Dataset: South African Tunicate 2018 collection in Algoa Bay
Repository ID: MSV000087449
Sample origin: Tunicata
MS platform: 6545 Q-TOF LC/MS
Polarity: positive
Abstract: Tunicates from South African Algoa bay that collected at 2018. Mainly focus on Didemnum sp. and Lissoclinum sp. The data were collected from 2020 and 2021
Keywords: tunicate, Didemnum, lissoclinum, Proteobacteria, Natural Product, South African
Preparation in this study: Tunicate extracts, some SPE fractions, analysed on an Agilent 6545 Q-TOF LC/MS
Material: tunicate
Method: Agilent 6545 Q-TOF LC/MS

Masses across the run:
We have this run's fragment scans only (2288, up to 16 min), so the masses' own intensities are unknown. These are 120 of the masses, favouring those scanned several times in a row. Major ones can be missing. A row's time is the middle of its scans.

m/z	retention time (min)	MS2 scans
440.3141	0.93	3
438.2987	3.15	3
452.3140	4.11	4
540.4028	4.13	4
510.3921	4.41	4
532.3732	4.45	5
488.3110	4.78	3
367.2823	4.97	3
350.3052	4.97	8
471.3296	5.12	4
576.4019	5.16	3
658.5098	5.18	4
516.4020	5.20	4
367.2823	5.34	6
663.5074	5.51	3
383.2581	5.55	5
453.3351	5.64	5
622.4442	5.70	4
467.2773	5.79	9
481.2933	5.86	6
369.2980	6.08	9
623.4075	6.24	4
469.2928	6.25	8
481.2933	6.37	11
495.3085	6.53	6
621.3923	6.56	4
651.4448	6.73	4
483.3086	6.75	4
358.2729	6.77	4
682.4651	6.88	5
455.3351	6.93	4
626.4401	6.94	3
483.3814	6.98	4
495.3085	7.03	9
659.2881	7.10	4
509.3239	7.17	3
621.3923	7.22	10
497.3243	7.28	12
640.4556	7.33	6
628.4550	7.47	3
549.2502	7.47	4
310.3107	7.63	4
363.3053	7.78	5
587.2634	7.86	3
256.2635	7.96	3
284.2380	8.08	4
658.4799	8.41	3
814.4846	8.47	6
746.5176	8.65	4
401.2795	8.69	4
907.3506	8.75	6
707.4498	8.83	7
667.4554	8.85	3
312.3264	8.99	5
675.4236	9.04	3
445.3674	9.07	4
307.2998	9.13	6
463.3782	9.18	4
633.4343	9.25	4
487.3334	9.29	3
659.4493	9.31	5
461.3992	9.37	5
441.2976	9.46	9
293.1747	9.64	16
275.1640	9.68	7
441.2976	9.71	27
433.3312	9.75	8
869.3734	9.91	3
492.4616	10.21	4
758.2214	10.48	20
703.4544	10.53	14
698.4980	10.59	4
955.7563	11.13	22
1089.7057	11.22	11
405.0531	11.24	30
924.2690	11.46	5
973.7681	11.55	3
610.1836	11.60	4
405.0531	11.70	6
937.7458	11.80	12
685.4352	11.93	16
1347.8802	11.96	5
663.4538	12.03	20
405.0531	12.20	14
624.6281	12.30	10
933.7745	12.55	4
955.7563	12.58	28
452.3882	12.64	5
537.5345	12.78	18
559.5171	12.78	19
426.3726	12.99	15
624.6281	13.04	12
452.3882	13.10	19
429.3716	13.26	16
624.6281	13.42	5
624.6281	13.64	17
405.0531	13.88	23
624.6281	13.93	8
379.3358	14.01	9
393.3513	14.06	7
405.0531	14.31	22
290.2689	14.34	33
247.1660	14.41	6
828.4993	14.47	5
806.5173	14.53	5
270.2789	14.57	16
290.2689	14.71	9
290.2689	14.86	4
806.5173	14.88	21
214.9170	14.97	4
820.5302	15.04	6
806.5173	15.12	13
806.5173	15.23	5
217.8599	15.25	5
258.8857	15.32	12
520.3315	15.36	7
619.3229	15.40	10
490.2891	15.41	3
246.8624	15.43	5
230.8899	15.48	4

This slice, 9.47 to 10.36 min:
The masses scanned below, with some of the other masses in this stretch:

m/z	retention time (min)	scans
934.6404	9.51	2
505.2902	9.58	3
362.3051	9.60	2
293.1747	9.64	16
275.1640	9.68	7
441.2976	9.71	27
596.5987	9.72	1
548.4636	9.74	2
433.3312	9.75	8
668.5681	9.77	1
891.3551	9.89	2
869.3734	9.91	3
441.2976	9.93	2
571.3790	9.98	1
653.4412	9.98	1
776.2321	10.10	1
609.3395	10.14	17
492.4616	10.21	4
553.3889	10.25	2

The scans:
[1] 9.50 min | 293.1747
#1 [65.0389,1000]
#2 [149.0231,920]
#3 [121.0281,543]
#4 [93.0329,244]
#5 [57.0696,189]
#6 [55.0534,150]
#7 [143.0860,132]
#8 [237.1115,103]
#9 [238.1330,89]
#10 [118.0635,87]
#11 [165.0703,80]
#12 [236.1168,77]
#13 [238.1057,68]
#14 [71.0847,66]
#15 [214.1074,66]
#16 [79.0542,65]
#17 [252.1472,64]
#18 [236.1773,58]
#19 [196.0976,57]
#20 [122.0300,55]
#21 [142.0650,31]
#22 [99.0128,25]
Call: Ion C17H25O4+, likely [M+H]+ of C17H24O4; structure open. Estimated probability 0.95. Class: Benzene and substituted derivatives.
Annotated peaks:
- 55.0534 = C4H7+
- 57.0696 = C4H9+
- 65.0389 = C5H5+
- 71.0847 = C5H11+
- 79.0542 = C6H7+
- 93.0329 = C6H5O+
- 121.0281 = C7H5O2+ (C10H20O2 lost)
- 143.0860 = C11H11+ (C6H14O4 lost)
- 149.0231 = C8H5O3+ (C9H20O lost)
- 237.1115 = C13H17O4+ (C4H8 lost)
Candidates for C17H24O4 [M+H]+, with the chance of each:
- monoisononyl phthalate, CC(C)CCCCCCOC(=O)c1ccccc1C(=O)O 0.12
- 2-nonoxycarbonylbenzoic acid, CCCCCCCCCOC(=O)c1ccccc1C(=O)O 0.08
- none of these 0.80

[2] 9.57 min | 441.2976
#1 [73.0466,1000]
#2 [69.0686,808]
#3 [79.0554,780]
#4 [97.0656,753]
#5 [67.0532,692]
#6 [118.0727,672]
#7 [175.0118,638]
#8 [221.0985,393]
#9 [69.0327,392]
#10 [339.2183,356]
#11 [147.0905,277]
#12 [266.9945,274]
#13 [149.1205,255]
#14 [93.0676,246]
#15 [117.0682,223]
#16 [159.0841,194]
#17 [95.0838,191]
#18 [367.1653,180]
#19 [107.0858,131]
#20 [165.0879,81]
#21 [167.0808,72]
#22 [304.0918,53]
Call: Composition C26H42NaO4+; not identified further. A better scan would help confirm this. Much of the strong signal is not assigned to this ion.

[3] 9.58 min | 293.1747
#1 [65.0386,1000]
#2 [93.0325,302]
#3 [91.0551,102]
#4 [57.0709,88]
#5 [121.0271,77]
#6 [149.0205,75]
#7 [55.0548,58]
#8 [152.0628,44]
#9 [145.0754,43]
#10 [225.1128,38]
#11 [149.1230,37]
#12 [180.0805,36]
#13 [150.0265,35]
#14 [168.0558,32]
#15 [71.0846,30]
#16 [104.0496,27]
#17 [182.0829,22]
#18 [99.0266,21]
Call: Ion C17H25O4+, likely [M+H]+ of C17H24O4; structure open. A better scan would help confirm this. Estimated probability 0.93.
Annotated peaks:
- 55.0548 = C4H7+
- 65.0386 = C5H5+
- 91.0551 = C7H7+
- 93.0325 = C6H5O+
Candidates for C17H24O4 [M+H]+, with the chance of each:
- monoisononyl phthalate, CC(C)CCCCCCOC(=O)c1ccccc1C(=O)O 0.11
- 2-nonoxycarbonylbenzoic acid, CCCCCCCCCOC(=O)c1ccccc1C(=O)O 0.07
- none of these 0.82

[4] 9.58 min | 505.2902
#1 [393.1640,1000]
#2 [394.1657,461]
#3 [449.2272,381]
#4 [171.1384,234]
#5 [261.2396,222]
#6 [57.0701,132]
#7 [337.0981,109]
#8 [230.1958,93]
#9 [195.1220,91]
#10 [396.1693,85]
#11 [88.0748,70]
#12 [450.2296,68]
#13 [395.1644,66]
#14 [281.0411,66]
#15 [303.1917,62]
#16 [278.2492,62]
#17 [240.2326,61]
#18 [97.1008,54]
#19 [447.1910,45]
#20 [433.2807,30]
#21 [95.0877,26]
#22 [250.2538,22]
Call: Neutral losses: C4H8 to 449.2272. Low-mass fragments fit 171.1384 C10H19O2+, 97.1008 C7H13+, 88.0748 C4H10NO+, 57.0701 C4H9+. Ranked ion formulas (unconfirmed): C27H41N2O7+ 0.18.

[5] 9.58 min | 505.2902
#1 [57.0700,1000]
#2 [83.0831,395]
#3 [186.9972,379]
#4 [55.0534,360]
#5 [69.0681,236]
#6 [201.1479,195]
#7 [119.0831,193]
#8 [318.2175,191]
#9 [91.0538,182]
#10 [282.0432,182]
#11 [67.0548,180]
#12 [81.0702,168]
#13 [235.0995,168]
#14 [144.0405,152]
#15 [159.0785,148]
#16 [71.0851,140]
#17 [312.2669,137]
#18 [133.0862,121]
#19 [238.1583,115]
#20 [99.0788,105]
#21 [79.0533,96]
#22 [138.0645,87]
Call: Low-mass fragments fit 133.0862 C6H13O3+, 91.0538 C7H7+, 81.0702 C6H9+, 79.0533 C6H7+, 71.0851 C5H11+, 67.0548 C5H7+, 57.0700 C4H9+, 55.0534 C4H7+.

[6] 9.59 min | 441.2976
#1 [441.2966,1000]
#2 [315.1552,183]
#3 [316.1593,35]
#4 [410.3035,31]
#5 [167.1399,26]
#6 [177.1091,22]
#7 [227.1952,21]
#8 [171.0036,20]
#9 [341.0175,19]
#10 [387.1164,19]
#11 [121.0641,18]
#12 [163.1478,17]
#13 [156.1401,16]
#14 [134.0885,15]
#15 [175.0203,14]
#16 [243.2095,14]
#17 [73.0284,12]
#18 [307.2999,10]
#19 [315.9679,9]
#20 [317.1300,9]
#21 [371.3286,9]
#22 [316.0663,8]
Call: [M+Na]+ of C26H42O4; a weak lead is Diisononyl phthalate, CC(C)CCCCCCOC(=O)c1ccccc1C(=O)OCCCCCCC(C)C or something close to it. Estimated probability 0.52. Class: Benzene and substituted derivatives.
Annotated peaks:
- 73.0284 = C3H5O2+
- 121.0641 = C8H9O+
- 163.1478 = C12H19+
- 167.1399 = C9H20NaO+
- 307.2999 = C21H39O+ (C5H3NaO3 lost)
- 315.1552 = C17H24NaO4+ (C9H18 lost)
- 441.2966 = precursor
Candidates for C26H42O4 [M+Na]+, with the chance of each:
- Diisononyl phthalate, CC(C)CCCCCCOC(=O)c1ccccc1C(=O)OCCCCCCC(C)C 0.32
- CCCCC(CC)CCOC(=O)c1ccccc1C(=O)OCC(C)CCC(C)CC 0.05
- Bis(3,5,5-trimethylhexyl) phthalate, CC(CCOC(=O)c1ccccc1C(=O)OCCC(C)CC(C)(C)C)CC(C)(C)C 0.04
- Dinonyl phthalate, CCCCCCCCCOC(=O)c1ccccc1C(=O)OCCCCCCCCC 0.04
- CCCCC(CC)CCOC(=O)c1ccccc1C(=O)OCCCCCC(C)CC 0.04
- none of these 0.51

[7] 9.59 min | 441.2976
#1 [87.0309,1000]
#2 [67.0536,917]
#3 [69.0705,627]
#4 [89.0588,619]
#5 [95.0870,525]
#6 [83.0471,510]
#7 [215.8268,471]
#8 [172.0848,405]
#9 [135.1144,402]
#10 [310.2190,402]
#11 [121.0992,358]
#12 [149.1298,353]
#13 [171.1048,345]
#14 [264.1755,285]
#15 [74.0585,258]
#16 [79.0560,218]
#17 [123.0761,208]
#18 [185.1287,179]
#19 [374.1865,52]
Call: Composition C26H42NaO4+; not identified further. Estimated probability 0.97. Class: Benzene and substituted derivatives. A better scan would help confirm this.
Annotated peaks:
- 67.0536 = C5H7+
- 69.0705 = C5H9+
- 83.0471 = C3H8NaO+
- 172.0848 = C10H13NaO+•

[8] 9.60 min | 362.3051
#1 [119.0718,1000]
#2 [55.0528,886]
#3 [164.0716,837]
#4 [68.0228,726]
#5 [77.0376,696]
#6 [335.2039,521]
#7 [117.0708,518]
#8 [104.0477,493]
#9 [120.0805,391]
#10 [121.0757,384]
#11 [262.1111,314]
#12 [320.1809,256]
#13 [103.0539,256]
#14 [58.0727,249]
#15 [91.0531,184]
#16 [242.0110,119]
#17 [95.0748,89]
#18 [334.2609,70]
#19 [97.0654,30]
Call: Low-mass fragments fit 121.0757 C7H9N2+, 120.0805 C8H10N+, 103.0539 C8H7+, 77.0376 C6H5+.

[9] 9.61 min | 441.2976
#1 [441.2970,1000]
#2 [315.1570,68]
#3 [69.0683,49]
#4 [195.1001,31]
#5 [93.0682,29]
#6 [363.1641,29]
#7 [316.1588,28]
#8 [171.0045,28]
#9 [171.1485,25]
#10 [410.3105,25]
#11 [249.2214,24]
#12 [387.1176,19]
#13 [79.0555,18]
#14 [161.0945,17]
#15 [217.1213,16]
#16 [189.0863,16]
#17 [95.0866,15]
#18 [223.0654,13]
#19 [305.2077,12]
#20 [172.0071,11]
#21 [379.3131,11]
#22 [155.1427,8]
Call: [M+Na]+ of C26H42O4; a weak lead is Diisononyl phthalate, CC(C)CCCCCCOC(=O)c1ccccc1C(=O)OCCCCCCC(C)C or something close to it.

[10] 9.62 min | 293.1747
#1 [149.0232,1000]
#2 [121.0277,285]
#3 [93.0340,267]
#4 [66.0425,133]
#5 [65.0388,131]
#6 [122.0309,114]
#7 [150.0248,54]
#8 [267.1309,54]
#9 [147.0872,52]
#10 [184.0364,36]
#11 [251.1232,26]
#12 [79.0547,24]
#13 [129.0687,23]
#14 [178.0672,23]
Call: Ion C17H25O4+, likely [M+H]+ of C17H24O4; structure open. Estimated probability 0.96. Class: Benzene and substituted derivatives.
Annotated peaks:
- 65.0388 = C5H5+
- 93.0340 = C6H5O+
- 121.0277 = C7H5O2+ (C10H20O2 lost)
- 149.0232 = C8H5O3+ (C9H20O lost)
Candidates for C17H24O4 [M+H]+, with the chance of each:
- monoisononyl phthalate, CC(C)CCCCCCOC(=O)c1ccccc1C(=O)O 0.12
- 2-nonoxycarbonylbenzoic acid, CCCCCCCCCOC(=O)c1ccccc1C(=O)O 0.08
- none of these 0.80

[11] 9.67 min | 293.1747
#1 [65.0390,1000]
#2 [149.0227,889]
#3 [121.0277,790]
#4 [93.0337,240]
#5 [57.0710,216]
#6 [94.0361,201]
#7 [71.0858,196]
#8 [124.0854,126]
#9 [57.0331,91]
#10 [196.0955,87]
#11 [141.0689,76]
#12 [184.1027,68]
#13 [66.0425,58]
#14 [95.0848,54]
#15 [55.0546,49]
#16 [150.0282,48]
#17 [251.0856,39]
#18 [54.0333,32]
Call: Ion C17H25O4+, likely [M+H]+ of C17H24O4; structure open. Estimated probability 0.96. Class: Benzene and substituted derivatives.
Annotated peaks:
- 55.0546 = C4H7+
- 57.0331 = C3H5O+
- 65.0390 = C5H5+
- 71.0858 = C5H11+
- 93.0337 = C6H5O+
- 95.0848 = C7H11+ (C10H14O4 lost)
- 121.0277 = C7H5O2+ (C10H20O2 lost)
- 141.0689 = C11H9+
- 149.0227 = C8H5O3+ (C9H20O lost)
Candidates for C17H24O4 [M+H]+, with the chance of each:
- monoisononyl phthalate, CC(C)CCCCCCOC(=O)c1ccccc1C(=O)O 0.12
- 2-nonoxycarbonylbenzoic acid, CCCCCCCCCOC(=O)c1ccccc1C(=O)O 0.08
- none of these 0.80

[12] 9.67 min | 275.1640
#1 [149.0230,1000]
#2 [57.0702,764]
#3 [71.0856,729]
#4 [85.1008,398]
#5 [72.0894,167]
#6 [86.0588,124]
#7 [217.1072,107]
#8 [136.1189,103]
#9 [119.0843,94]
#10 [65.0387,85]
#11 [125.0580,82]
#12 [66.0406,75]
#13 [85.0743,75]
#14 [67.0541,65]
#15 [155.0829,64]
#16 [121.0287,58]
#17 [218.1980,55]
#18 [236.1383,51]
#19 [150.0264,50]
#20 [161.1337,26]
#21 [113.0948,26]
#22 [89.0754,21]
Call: Composition C17H23O3+; not identified further. Estimated probability 1.00. Class: Benzene and substituted derivatives.
Annotated peaks:
- 57.0702 = C4H9+
- 65.0387 = C5H5+
- 67.0541 = C5H7+
- 71.0856 = C5H11+
- 85.1008 = C6H13+ (C11H10O3 lost)
- 121.0287 = C7H5O2+ (C10H18O lost)
- 149.0230 = C8H5O3+ (C9H18 lost)
Candidates for C17H24O4 [M+H-H2O]+, with the chance of each:
- monoisononyl phthalate, CC(C)CCCCCCOC(=O)c1ccccc1C(=O)O 0.22
- 2-(3,5,5-trimethylhexoxycarbonyl)benzoic acid, CC(CCOC(=O)c1ccccc1C(=O)O)CC(C)(C)C 0.05
- none of these 0.73

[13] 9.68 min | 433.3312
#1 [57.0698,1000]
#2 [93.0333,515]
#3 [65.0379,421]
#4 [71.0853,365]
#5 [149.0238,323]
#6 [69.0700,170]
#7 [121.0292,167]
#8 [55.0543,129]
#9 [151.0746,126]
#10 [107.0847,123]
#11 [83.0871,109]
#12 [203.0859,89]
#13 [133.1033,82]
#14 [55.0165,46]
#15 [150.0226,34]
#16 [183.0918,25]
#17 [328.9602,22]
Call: Composition C27H45O4+; not identified further. Estimated probability 1.00. Class: Benzene and substituted derivatives.
Annotated peaks:
- 55.0543 = C4H7+
- 57.0698 = C4H9+
- 65.0379 = C5H5+
- 69.0700 = C5H9+
- 71.0853 = C5H11+
- 93.0333 = C6H5O+
- 107.0847 = C8H11+
- 121.0292 = C7H5O2+
- 149.0238 = C8H5O3+
- 151.0746 = C9H11O2+

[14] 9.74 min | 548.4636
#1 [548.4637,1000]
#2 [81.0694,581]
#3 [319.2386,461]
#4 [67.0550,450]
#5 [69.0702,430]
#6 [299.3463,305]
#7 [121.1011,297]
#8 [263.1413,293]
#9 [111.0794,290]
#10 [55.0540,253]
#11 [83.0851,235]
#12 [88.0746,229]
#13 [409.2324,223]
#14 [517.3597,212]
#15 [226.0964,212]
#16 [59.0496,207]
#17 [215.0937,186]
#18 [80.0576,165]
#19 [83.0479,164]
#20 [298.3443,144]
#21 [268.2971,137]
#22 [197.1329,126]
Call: Low-mass fragments fit 121.1011 C9H13+, 83.0851 C6H11+, 81.0694 C6H9+, 69.0702 C5H9+, 67.0550 C5H7+, 59.0496 C3H7O+, 55.0540 C4H7+.

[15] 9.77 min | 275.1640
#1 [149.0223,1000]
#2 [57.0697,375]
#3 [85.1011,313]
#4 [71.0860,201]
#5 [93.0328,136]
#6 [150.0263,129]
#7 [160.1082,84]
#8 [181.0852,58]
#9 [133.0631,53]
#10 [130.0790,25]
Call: Composition C17H23O3+; not identified further. Estimated probability 1.00. Class: Benzene and substituted derivatives.
Annotated peaks:
- 57.0697 = C4H9+
- 71.0860 = C5H11+
- 85.1011 = C6H13+ (C11H10O3 lost)
- 93.0328 = C6H5O+ (C11H18O2 lost)
- 149.0223 = C8H5O3+ (C9H18 lost)
- 181.0852 = C10H13O3+ (C7H10 lost)

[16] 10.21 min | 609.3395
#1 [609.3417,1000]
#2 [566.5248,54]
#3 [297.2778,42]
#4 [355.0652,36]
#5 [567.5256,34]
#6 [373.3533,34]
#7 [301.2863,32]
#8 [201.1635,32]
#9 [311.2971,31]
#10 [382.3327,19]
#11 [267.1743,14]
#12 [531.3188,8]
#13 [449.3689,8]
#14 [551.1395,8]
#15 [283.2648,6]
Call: Best ion formula, uncertain: C34H50NaO8+. A better scan would help confirm this.

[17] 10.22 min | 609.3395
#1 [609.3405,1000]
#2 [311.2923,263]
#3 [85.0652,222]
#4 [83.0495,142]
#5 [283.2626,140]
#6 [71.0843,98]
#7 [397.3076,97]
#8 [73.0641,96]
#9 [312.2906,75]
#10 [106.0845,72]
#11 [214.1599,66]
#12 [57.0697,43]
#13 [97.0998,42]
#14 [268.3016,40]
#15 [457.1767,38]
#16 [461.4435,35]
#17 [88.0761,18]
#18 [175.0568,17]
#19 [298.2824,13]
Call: Best ion formula, uncertain: C34H50NaO8+. A better scan would help confirm this. Estimated probability 0.79.
Annotated peaks:
- 57.0697 = C4H9+
- 73.0641 = C4H9O+
- 83.0495 = C5H7O+
- 85.0652 = C5H9O+
- 175.0568 = C5H12NaO5+
- 283.2626 = C18H35O2+
- 609.3405 = precursor

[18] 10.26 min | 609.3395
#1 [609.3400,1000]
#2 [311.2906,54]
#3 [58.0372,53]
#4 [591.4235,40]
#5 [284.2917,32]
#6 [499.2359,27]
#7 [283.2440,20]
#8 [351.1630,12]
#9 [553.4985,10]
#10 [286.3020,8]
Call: Best ion formula, uncertain: C34H50NaO8+. A better scan would help confirm this.

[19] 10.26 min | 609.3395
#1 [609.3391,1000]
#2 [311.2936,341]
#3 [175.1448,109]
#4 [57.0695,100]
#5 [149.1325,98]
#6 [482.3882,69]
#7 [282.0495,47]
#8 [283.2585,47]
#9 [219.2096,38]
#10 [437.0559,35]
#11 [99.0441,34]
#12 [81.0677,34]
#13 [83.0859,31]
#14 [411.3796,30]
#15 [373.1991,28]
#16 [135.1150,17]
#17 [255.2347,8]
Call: Best ion formula, uncertain: C34H50NaO8+. A better scan would help confirm this. Estimated probability 0.76.
Annotated peaks:
- 57.0695 = C4H9+
- 83.0859 = C6H11+
- 99.0441 = C5H7O2+
- 149.1325 = C11H17+
- 219.2096 = C16H27+
- 282.0495 = C14H11NaO5+•
- 311.2936 = C20H39O2+
- 609.3391 = precursor

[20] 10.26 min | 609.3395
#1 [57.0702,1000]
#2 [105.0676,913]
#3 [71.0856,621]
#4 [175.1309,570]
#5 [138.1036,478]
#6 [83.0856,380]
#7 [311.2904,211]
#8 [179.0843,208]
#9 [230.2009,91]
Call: Best ion formula, uncertain: C34H50NaO8+. A better scan would help confirm this. Estimated probability 0.74.
Annotated peaks:
- 57.0702 = C4H9+
- 71.0856 = C5H11+
- 83.0856 = C6H11+

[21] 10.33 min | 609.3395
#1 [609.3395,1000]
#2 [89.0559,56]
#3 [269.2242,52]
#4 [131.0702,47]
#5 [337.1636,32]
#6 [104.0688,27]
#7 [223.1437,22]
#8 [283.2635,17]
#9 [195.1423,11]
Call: Best ion formula, uncertain: C34H50NaO8+. Estimated probability 0.59.
Annotated peaks:
- 131.0702 = C6H11O3+
- 283.2635 = C18H35O2+
- 609.3395 = precursor

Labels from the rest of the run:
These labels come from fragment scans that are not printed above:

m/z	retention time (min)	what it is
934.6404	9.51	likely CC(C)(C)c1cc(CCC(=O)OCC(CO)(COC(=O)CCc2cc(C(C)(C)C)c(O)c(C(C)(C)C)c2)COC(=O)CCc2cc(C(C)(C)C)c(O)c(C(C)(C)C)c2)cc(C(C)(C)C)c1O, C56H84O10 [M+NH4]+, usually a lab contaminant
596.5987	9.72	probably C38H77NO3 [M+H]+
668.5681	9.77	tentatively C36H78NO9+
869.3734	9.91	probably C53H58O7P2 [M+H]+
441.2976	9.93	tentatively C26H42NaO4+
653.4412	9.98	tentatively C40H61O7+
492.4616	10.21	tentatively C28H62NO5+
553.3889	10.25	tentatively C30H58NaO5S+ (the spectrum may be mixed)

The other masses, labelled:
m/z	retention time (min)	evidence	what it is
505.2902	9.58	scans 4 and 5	unknown
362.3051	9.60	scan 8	unknown
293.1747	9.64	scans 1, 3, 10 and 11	probably C17H24O4 [M+H]+
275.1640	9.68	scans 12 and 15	C17H23O3+
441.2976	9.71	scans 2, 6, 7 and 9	tentatively Diisononyl phthalate or an isomer, C26H42O4 [M+Na]+, usually a lab contaminant
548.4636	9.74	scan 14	unknown
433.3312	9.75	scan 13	C27H45O4+
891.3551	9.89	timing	probably [M+Na]+ of the molecule that gives 869.3734 (C53H58O7P2)
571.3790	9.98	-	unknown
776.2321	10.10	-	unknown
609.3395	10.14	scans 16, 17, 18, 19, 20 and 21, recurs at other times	tentatively C34H50NaO8+ (perhaps background, or a peak's tail)

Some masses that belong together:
- At 9.91 min, 2 masses probably come from one molecule, C53H58O7P2: 869.3734 [M+H]+ and 891.3551 [M+Na]+.